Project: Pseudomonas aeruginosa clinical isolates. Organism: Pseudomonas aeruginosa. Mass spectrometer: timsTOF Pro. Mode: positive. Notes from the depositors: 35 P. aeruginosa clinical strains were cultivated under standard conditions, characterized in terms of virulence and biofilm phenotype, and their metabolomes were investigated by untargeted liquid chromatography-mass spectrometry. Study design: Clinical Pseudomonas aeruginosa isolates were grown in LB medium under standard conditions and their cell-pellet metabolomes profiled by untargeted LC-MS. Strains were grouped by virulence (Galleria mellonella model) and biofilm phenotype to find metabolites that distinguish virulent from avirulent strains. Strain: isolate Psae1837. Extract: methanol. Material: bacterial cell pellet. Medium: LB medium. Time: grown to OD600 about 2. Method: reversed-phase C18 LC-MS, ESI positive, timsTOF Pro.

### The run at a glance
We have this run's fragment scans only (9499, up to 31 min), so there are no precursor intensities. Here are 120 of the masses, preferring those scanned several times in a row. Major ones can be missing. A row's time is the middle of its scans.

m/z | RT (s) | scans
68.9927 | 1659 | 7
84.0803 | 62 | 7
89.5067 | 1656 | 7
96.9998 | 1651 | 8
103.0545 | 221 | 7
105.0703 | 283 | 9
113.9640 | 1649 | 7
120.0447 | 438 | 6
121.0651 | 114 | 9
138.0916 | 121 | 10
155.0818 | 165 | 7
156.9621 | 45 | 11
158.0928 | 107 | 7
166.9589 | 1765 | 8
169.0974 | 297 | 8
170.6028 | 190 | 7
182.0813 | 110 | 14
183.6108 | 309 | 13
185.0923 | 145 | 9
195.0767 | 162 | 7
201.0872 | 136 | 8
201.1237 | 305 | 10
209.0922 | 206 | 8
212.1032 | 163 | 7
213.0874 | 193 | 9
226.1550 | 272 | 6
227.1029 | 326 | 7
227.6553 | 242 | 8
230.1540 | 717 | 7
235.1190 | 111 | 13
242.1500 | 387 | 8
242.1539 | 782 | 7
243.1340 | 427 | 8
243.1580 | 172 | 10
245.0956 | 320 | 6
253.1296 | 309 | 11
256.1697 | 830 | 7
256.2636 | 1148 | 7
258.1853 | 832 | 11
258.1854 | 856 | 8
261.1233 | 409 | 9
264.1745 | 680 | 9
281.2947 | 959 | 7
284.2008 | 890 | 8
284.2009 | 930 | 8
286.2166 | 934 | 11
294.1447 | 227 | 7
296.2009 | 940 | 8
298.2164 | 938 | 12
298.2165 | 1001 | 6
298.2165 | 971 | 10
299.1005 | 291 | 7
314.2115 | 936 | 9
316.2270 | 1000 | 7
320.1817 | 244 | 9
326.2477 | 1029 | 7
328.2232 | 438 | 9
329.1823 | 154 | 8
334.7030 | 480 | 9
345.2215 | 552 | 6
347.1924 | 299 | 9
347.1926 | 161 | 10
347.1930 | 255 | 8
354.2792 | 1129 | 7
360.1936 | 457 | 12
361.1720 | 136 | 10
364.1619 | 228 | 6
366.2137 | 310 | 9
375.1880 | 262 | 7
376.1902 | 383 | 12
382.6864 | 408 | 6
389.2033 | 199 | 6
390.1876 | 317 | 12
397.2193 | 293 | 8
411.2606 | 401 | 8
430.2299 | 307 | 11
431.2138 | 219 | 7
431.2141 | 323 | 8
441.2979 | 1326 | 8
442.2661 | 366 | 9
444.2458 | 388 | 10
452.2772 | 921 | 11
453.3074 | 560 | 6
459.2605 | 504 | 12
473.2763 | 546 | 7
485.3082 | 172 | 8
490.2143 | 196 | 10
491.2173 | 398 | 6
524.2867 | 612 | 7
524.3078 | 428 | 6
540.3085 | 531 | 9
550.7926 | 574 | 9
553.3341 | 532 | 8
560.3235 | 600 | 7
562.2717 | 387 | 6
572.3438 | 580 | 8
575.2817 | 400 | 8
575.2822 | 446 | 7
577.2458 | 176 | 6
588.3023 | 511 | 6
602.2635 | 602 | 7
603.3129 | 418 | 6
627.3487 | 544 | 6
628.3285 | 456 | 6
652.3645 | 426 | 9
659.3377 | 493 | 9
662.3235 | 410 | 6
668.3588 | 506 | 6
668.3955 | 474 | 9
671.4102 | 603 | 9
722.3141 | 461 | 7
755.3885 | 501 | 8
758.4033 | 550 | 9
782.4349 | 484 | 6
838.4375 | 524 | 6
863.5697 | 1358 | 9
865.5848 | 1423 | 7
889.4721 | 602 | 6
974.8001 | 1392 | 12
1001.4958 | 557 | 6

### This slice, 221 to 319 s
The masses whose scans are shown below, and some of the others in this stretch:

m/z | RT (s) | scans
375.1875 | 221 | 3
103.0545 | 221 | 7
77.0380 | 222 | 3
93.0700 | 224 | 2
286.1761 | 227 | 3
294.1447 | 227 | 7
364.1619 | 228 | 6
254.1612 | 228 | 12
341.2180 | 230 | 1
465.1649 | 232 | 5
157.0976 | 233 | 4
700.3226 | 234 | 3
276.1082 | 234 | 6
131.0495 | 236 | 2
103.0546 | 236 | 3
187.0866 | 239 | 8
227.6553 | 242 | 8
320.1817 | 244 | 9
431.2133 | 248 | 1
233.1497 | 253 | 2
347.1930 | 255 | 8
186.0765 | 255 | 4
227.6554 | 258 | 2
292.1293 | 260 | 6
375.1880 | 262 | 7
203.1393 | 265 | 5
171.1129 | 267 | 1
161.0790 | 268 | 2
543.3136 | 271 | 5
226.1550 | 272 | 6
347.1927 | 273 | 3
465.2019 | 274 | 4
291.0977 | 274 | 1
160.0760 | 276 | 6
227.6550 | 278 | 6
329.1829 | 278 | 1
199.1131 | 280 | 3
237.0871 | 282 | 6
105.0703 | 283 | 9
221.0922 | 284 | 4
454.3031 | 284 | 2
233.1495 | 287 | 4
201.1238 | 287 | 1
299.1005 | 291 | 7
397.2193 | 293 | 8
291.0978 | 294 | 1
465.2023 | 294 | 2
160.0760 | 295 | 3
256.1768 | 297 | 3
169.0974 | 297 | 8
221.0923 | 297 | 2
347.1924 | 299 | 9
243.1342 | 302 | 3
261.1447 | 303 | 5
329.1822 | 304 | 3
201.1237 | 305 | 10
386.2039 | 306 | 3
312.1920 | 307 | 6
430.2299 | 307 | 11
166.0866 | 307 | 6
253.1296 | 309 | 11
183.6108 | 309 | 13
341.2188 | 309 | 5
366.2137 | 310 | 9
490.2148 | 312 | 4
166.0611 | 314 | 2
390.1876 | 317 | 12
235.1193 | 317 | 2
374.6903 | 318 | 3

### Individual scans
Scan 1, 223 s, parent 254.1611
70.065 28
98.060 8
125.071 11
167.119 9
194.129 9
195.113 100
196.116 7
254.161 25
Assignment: Tentatively Verpacamide A, NC(N)=NCCCC1NC(=O)C2CCCN2C1=O or a related isomer (C11H19N5O2, [M+H]+). Confidence 0.59. Likely class: Carboxylic acids and derivatives.
Fragment ions:
  70.065 C4H8N+
  98.060 C5H8NO+
  125.071 C6H9N2O+
  167.119 C9H15N2O+ loss of C2H5N3O
  194.129 C10H16N3O+ loss of CH4N2O
  195.113 C10H15N2O2+ loss of CH5N3
  254.161 precursor

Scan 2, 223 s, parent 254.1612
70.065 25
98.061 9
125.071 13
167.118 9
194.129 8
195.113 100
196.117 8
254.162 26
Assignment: Tentatively Verpacamide A, NC(N)=NCCCC1NC(=O)C2CCCN2C1=O or a related isomer (C11H19N5O2, [M+H]+). Confidence 0.59.
Fragment ions:
  70.065 C4H8N+
  98.061 C5H8NO+
  125.071 C6H9N2O+
  167.118 C9H15N2O+ loss of C2H5N3O
  194.129 C10H16N3O+ loss of CH4N2O
  195.113 C10H15N2O2+ loss of CH5N3
  254.162 precursor

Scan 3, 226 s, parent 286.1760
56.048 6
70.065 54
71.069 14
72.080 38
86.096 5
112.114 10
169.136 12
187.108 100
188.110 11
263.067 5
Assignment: Likely formula C13H23N3O4 ([M+H]+, ion C13H24N3O4+). A better scan would help confirm this. Confidence 0.90.
Fragment ions:
  70.065 C4H8N+
  72.080 C4H10N+
  86.096 C5H12N+
  187.108 C8H15N2O3+ loss of C5H9NO
Chance of each structure for C13H23N3O4 [M+H]+:
  Val-Pro-Ala, CC(NC(=O)C1CCCN1C(=O)C(N)C(C)C)C(=O)O (0.15)
  COC(=O)CNC(=O)C1CCCN1C(=O)C(N)C(C)C (in silico) (0.05)
  not listed (0.80)

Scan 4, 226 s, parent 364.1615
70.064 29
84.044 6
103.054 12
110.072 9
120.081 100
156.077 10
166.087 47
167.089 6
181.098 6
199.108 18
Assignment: Likely formula C16H21N5O5 ([M+H]+, ion C16H22N5O5+). A better scan would help confirm this. Confidence 0.72.
Fragment ions:
  70.064 C4H8N+
  84.044 C4H6NO+
  103.054 C8H7+
  110.072 C5H8N3+
  120.081 C8H10N+
  156.077 C6H10N3O2+
  166.087 C9H12NO2+
  181.098 C9H13N2O2+
  199.108 C9H15N2O3+
Chance of each structure for C16H21N5O5 [M+H]+:
  O=C1CCC(C(=O)N2CCCC2C(=O)NC(Cc2cnc[nH]2)C(=O)O)N1 (in silico) (0.08)
  C=C(NC(C)=O)C(=O)N1CCCC1C(=O)NC(Cc1cnc[nH]1)C(=O)O (in silico) (0.05)
  not listed (0.87)

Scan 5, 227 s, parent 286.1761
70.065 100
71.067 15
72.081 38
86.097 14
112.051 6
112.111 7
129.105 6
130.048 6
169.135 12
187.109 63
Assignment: Likely formula C13H23N3O4 ([M+H]+, ion C13H24N3O4+). A better scan would help confirm this. Confidence 0.78.
Fragment ions:
  70.065 C4H8N+
  72.081 C4H10N+
  86.097 C5H12N+
  112.051 C4H6N3O+
Chance of each structure for C13H23N3O4 [M+H]+:
  Val-Pro-Ala, CC(NC(=O)C1CCCN1C(=O)C(N)C(C)C)C(=O)O (0.14)
  COC(=O)CNC(=O)C1CCCN1C(=O)C(N)C(C)C (in silico) (0.04)
  CCCC(N)C(=O)N1CCCC1C(=O)NC(C)C(=O)O (in silico) (0.03)
  not listed (0.79)

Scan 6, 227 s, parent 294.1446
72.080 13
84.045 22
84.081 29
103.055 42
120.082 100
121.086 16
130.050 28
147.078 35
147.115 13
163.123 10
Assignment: Tentatively Phe-Gln, NC(=O)CCC(NC(=O)C(N)Cc1ccccc1)C(=O)O or a related isomer (C14H19N3O4, [M+H]+). Confidence 0.69. Likely class: Carboxylic acids and derivatives.
Fragment ions:
  84.045 C4H6NO+
  84.081 C5H10N+
  103.055 C8H7+
  120.082 C8H10N+
  130.050 C5H8NO3+
  147.078 C8H9N3+•
  163.123 C10H15N2+

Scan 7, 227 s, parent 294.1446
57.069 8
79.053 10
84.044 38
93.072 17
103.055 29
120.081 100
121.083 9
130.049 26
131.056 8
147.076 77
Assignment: Likely Phe-Gln, NC(=O)CCC(NC(=O)C(N)Cc1ccccc1)C(=O)O or a close isomer (C14H19N3O4, [M+H]+). Confidence 0.70. Likely class: Carboxylic acids and derivatives.
Fragment ions:
  57.069 C4H9+
  84.044 C4H6NO+
  103.055 C8H7+
  120.081 C8H10N+
  130.049 C5H8NO3+
  147.076 C5H11N2O3+

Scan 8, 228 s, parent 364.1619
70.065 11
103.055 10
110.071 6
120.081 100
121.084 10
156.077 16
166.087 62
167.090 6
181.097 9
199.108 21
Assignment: Likely formula C16H21N5O5 ([M+H]+, ion C16H22N5O5+). A better scan would help confirm this. Confidence 0.71.
Fragment ions:
  70.065 C4H8N+
  103.055 C8H7+
  110.071 C5H8N3+
  120.081 C8H10N+
  156.077 C6H10N3O2+
  166.087 C9H12NO2+
  181.097 C9H13N2O2+
  199.108 C9H15N2O3+
Chance of each structure for C16H21N5O5 [M+H]+:
  O=C1CCC(C(=O)N2CCCC2C(=O)NC(Cc2cnc[nH]2)C(=O)O)N1 (in silico) (0.08)
  C=C(NC(C)=O)C(=O)N1CCCC1C(=O)NC(Cc1cnc[nH]1)C(=O)O (in silico) (0.05)
  not listed (0.87)

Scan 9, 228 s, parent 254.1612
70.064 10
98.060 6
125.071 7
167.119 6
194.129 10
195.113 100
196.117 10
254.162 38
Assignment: Tentatively Verpacamide A, NC(N)=NCCCC1NC(=O)C2CCCN2C1=O or a related isomer (C11H19N5O2, [M+H]+). Confidence 0.60. Likely class: Carboxylic acids and derivatives.
Fragment ions:
  70.064 C4H8N+
  98.060 C5H8NO+
  125.071 C6H9N2O+
  167.119 C9H15N2O+ loss of C2H5N3O
  194.129 C10H16N3O+ loss of CH4N2O
  195.113 C10H15N2O2+ loss of CH5N3
  254.162 precursor

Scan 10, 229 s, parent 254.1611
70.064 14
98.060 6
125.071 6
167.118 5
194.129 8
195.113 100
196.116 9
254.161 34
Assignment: Tentatively Verpacamide A, NC(N)=NCCCC1NC(=O)C2CCCN2C1=O or a related isomer (C11H19N5O2, [M+H]+). Confidence 0.60. Likely class: Carboxylic acids and derivatives.
Fragment ions:
  70.064 C4H8N+
  98.060 C5H8NO+
  125.071 C6H9N2O+
  167.118 C9H15N2O+ loss of C2H5N3O
  194.129 C10H16N3O+ loss of CH4N2O
  195.113 C10H15N2O2+ loss of CH5N3
  254.161 precursor

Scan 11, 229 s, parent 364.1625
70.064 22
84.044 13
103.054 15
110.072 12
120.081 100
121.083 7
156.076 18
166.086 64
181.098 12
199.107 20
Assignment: Ion formula probably C16H22N5O5+. A better scan would help confirm this. Confidence 0.81.
Fragment ions:
  70.064 C4H8N+
  84.044 C4H6NO+
  103.054 C8H7+
  110.072 C5H8N3+
  120.081 C8H10N+
  156.076 C6H10N3O2+
  166.086 C9H12NO2+
  181.098 C9H13N2O2+
  199.107 C9H15N2O3+
Chance of each structure for C16H21N5O5 [M+H]+:
  O=C1CCC(C(=O)N2CCCC2C(=O)NC(Cc2cnc[nH]2)C(=O)O)N1 (in silico) (0.07)
  C=C(NC(C)=O)C(=O)N1CCCC1C(=O)NC(Cc1cnc[nH]1)C(=O)O (in silico) (0.05)
  not listed (0.88)

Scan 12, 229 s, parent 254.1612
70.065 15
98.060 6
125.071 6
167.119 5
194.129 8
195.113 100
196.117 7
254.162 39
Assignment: Tentatively Verpacamide A, NC(N)=NCCCC1NC(=O)C2CCCN2C1=O or a related isomer (C11H19N5O2, [M+H]+). Confidence 0.60. Likely class: Carboxylic acids and derivatives.
Fragment ions:
  70.065 C4H8N+
  98.060 C5H8NO+
  125.071 C6H9N2O+
  167.119 C9H15N2O+ loss of C2H5N3O
  194.129 C10H16N3O+ loss of CH4N2O
  195.113 C10H15N2O2+ loss of CH5N3
  254.162 precursor

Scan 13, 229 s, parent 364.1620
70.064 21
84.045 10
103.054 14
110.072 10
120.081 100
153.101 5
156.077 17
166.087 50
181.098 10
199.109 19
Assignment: Likely formula C16H21N5O5 ([M+H]+, ion C16H22N5O5+). A better scan would help confirm this. Confidence 0.70.
Fragment ions:
  70.064 C4H8N+
  84.045 C4H6NO+
  103.054 C8H7+
  110.072 C5H8N3+
  120.081 C8H10N+
  156.077 C6H10N3O2+
  166.087 C9H12NO2+
  181.098 C9H13N2O2+
  199.109 C9H15N2O3+
Chance of each structure for C16H21N5O5 [M+H]+:
  O=C1CCC(C(=O)N2CCCC2C(=O)NC(Cc2cnc[nH]2)C(=O)O)N1 (in silico) (0.07)
  C=C(NC(C)=O)C(=O)N1CCCC1C(=O)NC(Cc1cnc[nH]1)C(=O)O (in silico) (0.05)
  not listed (0.88)

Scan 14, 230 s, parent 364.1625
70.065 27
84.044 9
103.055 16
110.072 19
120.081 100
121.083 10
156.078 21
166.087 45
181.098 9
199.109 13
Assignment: Ion formula probably C16H22N5O5+. A better scan would help confirm this. Confidence 0.82.
Fragment ions:
  70.065 C4H8N+
  84.044 C4H6NO+
  103.055 C8H7+
  110.072 C5H8N3+
  120.081 C8H10N+
  156.078 C6H10N3O2+
  166.087 C9H12NO2+
  181.098 C9H13N2O2+
Chance of each structure for C16H21N5O5 [M+H]+:
  O=C1CCC(C(=O)N2CCCC2C(=O)NC(Cc2cnc[nH]2)C(=O)O)N1 (in silico) (0.07)
  C=C(NC(C)=O)C(=O)N1CCCC1C(=O)NC(Cc1cnc[nH]1)C(=O)O (in silico) (0.05)
  not listed (0.88)

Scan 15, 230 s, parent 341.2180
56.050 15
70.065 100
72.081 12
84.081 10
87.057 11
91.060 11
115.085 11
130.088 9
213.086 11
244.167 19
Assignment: Likely formula C16H28N4O4 ([M+H]+, ion C16H29N4O4+). Confidence 0.80.
Fragment ions:
  56.050 C3H6N+
  70.065 C4H8N+
  72.081 C4H10N+
  84.081 C5H10N+

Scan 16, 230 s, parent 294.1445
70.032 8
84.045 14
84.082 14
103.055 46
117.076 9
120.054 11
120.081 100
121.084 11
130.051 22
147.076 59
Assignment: Likely Phe-Gln, NC(=O)CCC(NC(=O)C(N)Cc1ccccc1)C(=O)O or a close isomer (C14H19N3O4, [M+H]+). A better scan would help confirm this. Confidence 0.76.
Fragment ions:
  84.045 C4H6NO+
  120.081 C8H10N+
  130.051 C5H8NO3+
  147.076 C5H11N2O3+
Chance of each structure for C14H19N3O4 [M+H]+:
  Phe-Gln, NC(=O)CCC(NC(=O)C(N)Cc1ccccc1)C(=O)O (0.47)
  NC(=O)C(Cc1ccccc1)NC(=O)CCC(N)C(=O)O (0.03)
  not listed (0.50)

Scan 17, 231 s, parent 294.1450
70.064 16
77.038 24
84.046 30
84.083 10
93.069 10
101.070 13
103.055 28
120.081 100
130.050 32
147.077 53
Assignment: Tentatively Phe-Gln, NC(=O)CCC(NC(=O)C(N)Cc1ccccc1)C(=O)O or a related isomer (C14H19N3O4, [M+H]+). Confidence 0.69. Likely class: Carboxylic acids and derivatives.
Fragment ions:
  77.038 C6H5+
  93.069 C7H9+
  101.070 C4H9N2O+
  103.055 C8H7+
  120.081 C8H10N+
  130.050 C5H8NO3+
  147.077 C5H11N2O3+

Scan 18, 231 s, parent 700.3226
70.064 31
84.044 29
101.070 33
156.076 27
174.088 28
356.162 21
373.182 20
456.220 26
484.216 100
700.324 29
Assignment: Small ions: 174.088 C6H12N3O3+.

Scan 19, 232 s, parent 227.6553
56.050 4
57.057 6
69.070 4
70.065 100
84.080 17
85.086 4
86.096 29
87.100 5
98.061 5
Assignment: No annotation.

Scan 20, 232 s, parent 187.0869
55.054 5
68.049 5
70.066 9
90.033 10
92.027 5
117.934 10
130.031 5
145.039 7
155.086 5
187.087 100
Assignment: Ion formula probably C11H11N2O+.

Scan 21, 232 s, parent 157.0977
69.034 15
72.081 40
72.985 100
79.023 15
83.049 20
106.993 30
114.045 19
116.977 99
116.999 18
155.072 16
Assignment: Ion formula probably C7H13N2O2+. Possibly formed in the source. Much of the strong signal is not assigned to this ion.

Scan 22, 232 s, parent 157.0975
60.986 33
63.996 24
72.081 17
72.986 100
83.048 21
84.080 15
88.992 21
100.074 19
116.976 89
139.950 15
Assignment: Ion formula probably C7H13N2O2+. Possibly formed in the source. Much of the strong signal is not assigned to this ion.

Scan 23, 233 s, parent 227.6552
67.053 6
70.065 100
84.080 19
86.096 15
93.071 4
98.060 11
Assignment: Unassigned.

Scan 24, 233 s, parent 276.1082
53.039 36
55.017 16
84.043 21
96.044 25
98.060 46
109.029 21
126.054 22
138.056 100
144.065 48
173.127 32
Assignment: Ion formula probably C11H18NO7+. Confidence 0.87.
Fragment ions:
  53.039 C4H5+
  96.044 C5H6NO+
  98.060 C5H8NO+
  109.029 C6H5O2+
  126.054 C6H8NO2+
  138.056 C7H8NO2+
  144.065 C6H10NO3+

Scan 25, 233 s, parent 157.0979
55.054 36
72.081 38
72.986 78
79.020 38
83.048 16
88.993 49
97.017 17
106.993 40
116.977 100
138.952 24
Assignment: Ion formula probably C7H13N2O2+. Possibly formed in the source. Much of the strong signal is not assigned to this ion.

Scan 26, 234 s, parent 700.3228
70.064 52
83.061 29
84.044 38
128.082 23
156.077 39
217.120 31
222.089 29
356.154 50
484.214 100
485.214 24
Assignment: Small ions: 156.077 C6H10N3O2+, 128.082 C5H10N3O+, 83.061 C4H7N2+.

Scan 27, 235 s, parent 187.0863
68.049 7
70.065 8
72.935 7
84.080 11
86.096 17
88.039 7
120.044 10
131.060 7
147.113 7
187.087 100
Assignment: Ion formula probably C11H11N2O+. A better scan would help confirm this.

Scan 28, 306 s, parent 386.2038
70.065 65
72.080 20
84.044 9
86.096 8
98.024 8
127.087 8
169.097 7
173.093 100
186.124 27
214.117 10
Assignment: Likely formula C16H27N5O6 ([M+H]+, ion C16H28N5O6+). Confidence 0.96.
Fragment ions:
  70.065 C4H8N+
  72.080 C4H10N+
  84.044 C4H6NO+
  86.096 C5H12N+
  98.024 C4H4NO2+
  127.087 C6H11N2O+
  169.097 C8H13N2O2+
  173.093 C7H13N2O3+
  186.124 C8H16N3O2+
Chance of each structure for C16H27N5O6 [M+H]+:
  CC(C)C(NC(=O)C(N)CC(N)=O)C(=O)N1CCCC1C(=O)NCC(=O)O (in silico) (0.22)
  not listed (0.78)

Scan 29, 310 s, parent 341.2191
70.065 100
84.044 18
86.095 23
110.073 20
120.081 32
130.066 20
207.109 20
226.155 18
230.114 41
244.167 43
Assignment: Tentatively prolylprolyllysine, NCCCCC(NC(=O)C1CCCN1C(=O)C1CCCN1)C(=O)O or a related isomer (C16H28N4O4, [M+H]+). Confidence 0.58.
Fragment ions:
  70.065 C4H8N+
  84.044 C4H6NO+
  120.081 C8H10N+
  130.066 C9H8N+
  207.109 C6H15N4O4+
  226.155 C11H20N3O2+
  230.114 C9H16N3O4+
  244.167 C11H22N3O3+ loss of C5H7NO
Chance of each structure for C16H28N4O4 [M+H]+:
  prolylprolyllysine, NCCCCC(NC(=O)C1CCCN1C(=O)C1CCCN1)C(=O)O (0.31)
  not listed (0.69)

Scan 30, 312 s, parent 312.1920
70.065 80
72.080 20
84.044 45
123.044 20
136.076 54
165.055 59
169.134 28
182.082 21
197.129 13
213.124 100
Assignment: Tentatively Val-pro-pro, CC(C)C(N)C(=O)N1CCCC1C(=O)N1CCCC1C(=O)O or a related isomer (C15H25N3O4, [M+H]+). Confidence 0.61. Likely class: Polypeptides.
Fragment ions:
  70.065 C4H8N+
  72.080 C4H10N+
  84.044 C4H6NO+
  123.044 C7H7O2+
  136.076 C8H10NO+
  165.055 C9H9O3+
  169.134 C9H17N2O+
  182.082 C9H12NO3+
  197.129 C10H17N2O2+
  213.124 C10H17N2O3+ loss of C5H9NO

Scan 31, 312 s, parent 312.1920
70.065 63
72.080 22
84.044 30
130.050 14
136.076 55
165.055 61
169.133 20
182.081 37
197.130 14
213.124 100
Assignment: Tentatively Val-pro-pro, CC(C)C(N)C(=O)N1CCCC1C(=O)N1CCCC1C(=O)O or a related isomer (C15H25N3O4, [M+H]+). Confidence 0.61.
Fragment ions:
  70.065 C4H8N+
  72.080 C4H10N+
  84.044 C4H6NO+
  130.050 C5H8NO3+
  136.076 C8H10NO+
  165.055 C9H9O3+
  169.133 C9H17N2O+
  182.081 C9H12NO3+
  213.124 C10H17N2O3+ loss of C5H9NO

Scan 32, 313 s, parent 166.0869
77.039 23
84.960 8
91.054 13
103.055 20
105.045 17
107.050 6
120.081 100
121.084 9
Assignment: Likely formula C9H11NO2 ([M+H]+, ion C9H12NO2+). A better scan would help confirm this. Confidence 0.80.
Fragment ions:
  77.039 C6H5+ loss of C3H7NO2
  91.054 C7H7+ loss of C2H5NO2
  103.055 C8H7+ loss of CH5NO2
  107.050 C7H7O+ loss of C2H5NO
  120.081 C8H10N+ loss of CH2O2
Chance of each structure for C9H11NO2 [M+H]+:
  Phenylalanine, NC(Cc1ccccc1)C(=O)O (0.21)
  2-(3-aminophenyl)propanoic Acid, CC(C(=O)O)c1cccc(N)c1 (0.03)
  not listed (0.76)

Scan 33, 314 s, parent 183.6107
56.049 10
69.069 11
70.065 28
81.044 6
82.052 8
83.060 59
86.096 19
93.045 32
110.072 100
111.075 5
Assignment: No annotation.

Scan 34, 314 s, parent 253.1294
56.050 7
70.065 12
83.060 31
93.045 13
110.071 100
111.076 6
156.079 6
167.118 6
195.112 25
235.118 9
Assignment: Tentatively Histidylproline, NC(Cc1c[nH]cn1)C(=O)N1CCCC1C(=O)O or a related isomer (C11H16N4O3, [M+H]+). Confidence 0.56. Likely class: Carboxylic acids and derivatives.
Fragment ions:
  56.050 C3H6N+
  70.065 C4H8N+
  83.060 C4H7N2+
  93.045 C5H5N2+
  110.071 C5H8N3+
  167.118 C9H15N2O+ loss of C2H2N2O2
  195.112 C10H15N2O2+ loss of CH2N2O
Chance of each structure for C11H16N4O3 [M+H]+:
  Histidylproline, NC(Cc1c[nH]cn1)C(=O)N1CCCC1C(=O)O (0.44)
  Pro-His, O=C(O)C(Cc1cnc[nH]1)NC(=O)C1CCCN1 (0.05)
  not listed (0.51)

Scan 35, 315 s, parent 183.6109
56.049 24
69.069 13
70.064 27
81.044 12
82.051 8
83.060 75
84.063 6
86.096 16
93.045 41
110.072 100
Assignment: Unassigned.

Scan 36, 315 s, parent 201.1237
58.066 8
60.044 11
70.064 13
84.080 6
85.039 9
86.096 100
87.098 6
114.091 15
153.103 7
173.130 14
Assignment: Likely formula C9H16N2O3 ([M+H]+, ion C9H17N2O3+). Confidence 0.78.
Fragment ions:
  58.066 C3H8N+
  60.044 C2H6NO+
  70.064 C4H8N+
  84.080 C5H10N+
  85.039 C3H5N2O+
  86.096 C5H12N+
  114.091 C6H12NO+ loss of C3H5NO2
  153.103 C8H13N2O+ loss of CH4O2
Chance of each structure for C9H16N2O3 [M+H]+:
  CC(C)CC1N=C(O)C(CO)N=C1O (0.15)
  C=C(N)C(=O)NC(CC(C)C)C(=O)O (in silico) (0.03)
  not listed (0.82)

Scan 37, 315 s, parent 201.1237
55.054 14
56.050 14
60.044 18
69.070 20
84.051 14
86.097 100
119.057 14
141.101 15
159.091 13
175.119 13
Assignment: Likely formula C9H16N2O3 ([M+H]+, ion C9H17N2O3+). Confidence 0.70. Likely class: Carboxylic acids and derivatives.
Fragment ions:
  55.054 C4H7+
  56.050 C3H6N+
  60.044 C2H6NO+
  69.070 C5H9+
  86.097 C5H12N+
Chance of each structure for C9H16N2O3 [M+H]+:
  CC(C)CC1N=C(O)C(CO)N=C1O (0.20)
  Cyclo-(Ile-Ser), CCC(C)C1NC(=O)C(CO)NC1=O (0.05)
  not listed (0.75)

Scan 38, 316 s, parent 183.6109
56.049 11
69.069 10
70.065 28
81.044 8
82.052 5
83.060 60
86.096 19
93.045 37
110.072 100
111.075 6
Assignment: No confident match or formula.

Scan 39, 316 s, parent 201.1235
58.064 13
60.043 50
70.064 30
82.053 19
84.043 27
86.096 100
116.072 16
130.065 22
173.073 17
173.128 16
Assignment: Likely formula C9H16N2O3 ([M+H]+, ion C9H17N2O3+). Confidence 0.75. Likely class: Carboxylic acids and derivatives.
Fragment ions:
  58.064 C3H8N+
  86.096 C5H12N+
  116.072 C5H10NO2+ loss of C4H7NO
  130.065 C9H8N+
  173.128 C8H17N2O2+ loss of CO

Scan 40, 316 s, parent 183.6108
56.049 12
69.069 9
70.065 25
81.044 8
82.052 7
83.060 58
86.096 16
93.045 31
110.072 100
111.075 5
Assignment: Unassigned.

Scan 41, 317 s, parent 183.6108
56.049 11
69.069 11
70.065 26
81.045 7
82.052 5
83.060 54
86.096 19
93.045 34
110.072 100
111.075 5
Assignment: Not annotated.

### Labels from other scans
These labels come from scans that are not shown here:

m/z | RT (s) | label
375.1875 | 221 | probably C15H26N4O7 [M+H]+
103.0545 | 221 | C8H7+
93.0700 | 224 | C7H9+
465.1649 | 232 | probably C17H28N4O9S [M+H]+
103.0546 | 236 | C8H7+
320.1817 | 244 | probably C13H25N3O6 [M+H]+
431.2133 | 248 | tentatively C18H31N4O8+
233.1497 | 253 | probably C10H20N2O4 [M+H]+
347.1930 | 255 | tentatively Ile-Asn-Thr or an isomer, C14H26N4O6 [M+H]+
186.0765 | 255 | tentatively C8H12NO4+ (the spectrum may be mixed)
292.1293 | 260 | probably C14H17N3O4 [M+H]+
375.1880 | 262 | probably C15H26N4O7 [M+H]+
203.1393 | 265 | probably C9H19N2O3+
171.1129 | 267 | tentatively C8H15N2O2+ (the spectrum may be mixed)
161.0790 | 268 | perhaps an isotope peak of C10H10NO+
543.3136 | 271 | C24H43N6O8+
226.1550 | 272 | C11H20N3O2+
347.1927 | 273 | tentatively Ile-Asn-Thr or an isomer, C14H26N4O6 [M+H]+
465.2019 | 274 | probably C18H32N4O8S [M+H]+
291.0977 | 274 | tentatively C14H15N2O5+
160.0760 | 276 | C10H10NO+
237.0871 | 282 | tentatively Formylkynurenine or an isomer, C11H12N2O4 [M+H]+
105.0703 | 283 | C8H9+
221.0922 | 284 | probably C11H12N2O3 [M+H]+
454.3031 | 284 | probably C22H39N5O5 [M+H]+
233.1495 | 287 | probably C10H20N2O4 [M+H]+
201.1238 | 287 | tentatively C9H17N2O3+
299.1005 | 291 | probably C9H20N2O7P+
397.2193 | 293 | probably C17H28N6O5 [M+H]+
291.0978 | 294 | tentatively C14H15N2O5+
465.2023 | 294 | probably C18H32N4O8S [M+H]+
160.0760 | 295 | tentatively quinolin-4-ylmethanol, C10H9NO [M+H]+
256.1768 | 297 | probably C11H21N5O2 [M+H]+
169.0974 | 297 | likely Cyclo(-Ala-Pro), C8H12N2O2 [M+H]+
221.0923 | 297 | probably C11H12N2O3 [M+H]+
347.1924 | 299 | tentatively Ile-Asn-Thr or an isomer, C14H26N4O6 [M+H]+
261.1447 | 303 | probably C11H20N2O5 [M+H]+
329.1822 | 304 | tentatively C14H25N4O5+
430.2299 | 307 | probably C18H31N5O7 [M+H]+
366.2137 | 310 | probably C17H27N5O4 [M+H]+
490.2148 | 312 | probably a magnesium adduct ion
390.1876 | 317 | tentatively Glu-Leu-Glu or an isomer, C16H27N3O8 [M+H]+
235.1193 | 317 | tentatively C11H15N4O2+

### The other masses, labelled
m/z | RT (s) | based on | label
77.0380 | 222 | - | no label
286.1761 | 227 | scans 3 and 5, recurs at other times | probably C13H23N3O4 [M+H]+ (perhaps background, or a peak's tail)
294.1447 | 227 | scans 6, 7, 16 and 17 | likely Phe-Gln or an isomer, C14H19N3O4 [M+H]+
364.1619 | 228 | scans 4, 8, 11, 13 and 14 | probably C16H21N5O5 [M+H]+
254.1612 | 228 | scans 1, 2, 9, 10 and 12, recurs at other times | tentatively Verpacamide A or an isomer, C11H19N5O2 [M+H]+ (perhaps background, or a peak's tail)
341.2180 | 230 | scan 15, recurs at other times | probably C16H28N4O4 [M+H]+ (perhaps background, or a peak's tail)
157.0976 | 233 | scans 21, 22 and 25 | tentatively C7H13N2O2+ (the spectrum may be mixed)
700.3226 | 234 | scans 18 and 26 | no label
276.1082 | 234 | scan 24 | tentatively C11H18NO7+
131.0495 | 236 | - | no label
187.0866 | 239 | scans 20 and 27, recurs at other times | tentatively C11H11N2O+ (perhaps background, or a peak's tail)
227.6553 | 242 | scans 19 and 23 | no label
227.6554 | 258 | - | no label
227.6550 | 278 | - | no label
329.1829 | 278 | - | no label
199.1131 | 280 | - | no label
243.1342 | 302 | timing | probably [M+H-H2O]+ of the molecule that gives 261.1447 (C11H20N2O5)
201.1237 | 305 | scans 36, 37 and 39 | probably C9H16N2O3 [M+H]+
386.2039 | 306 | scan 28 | probably C16H27N5O6 [M+H]+
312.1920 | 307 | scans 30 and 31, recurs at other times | tentatively Val-pro-pro or an isomer, C15H25N3O4 [M+H]+ (perhaps background, or a peak's tail)
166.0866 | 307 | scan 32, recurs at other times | probably C9H11NO2 [M+H]+ (perhaps background, or a peak's tail)
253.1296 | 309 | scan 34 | tentatively Histidylproline or an isomer, C11H16N4O3 [M+H]+
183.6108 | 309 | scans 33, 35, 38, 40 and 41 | no label
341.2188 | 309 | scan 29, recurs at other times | tentatively prolylprolyllysine or an isomer, C16H28N4O4 [M+H]+ (perhaps background, or a peak's tail)
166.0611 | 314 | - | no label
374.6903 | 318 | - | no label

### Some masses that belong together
- At 303 s, 2 masses probably come from one molecule, C11H20N2O5: 261.1447 [M+H]+ and 243.1342 [M+H-H2O]+.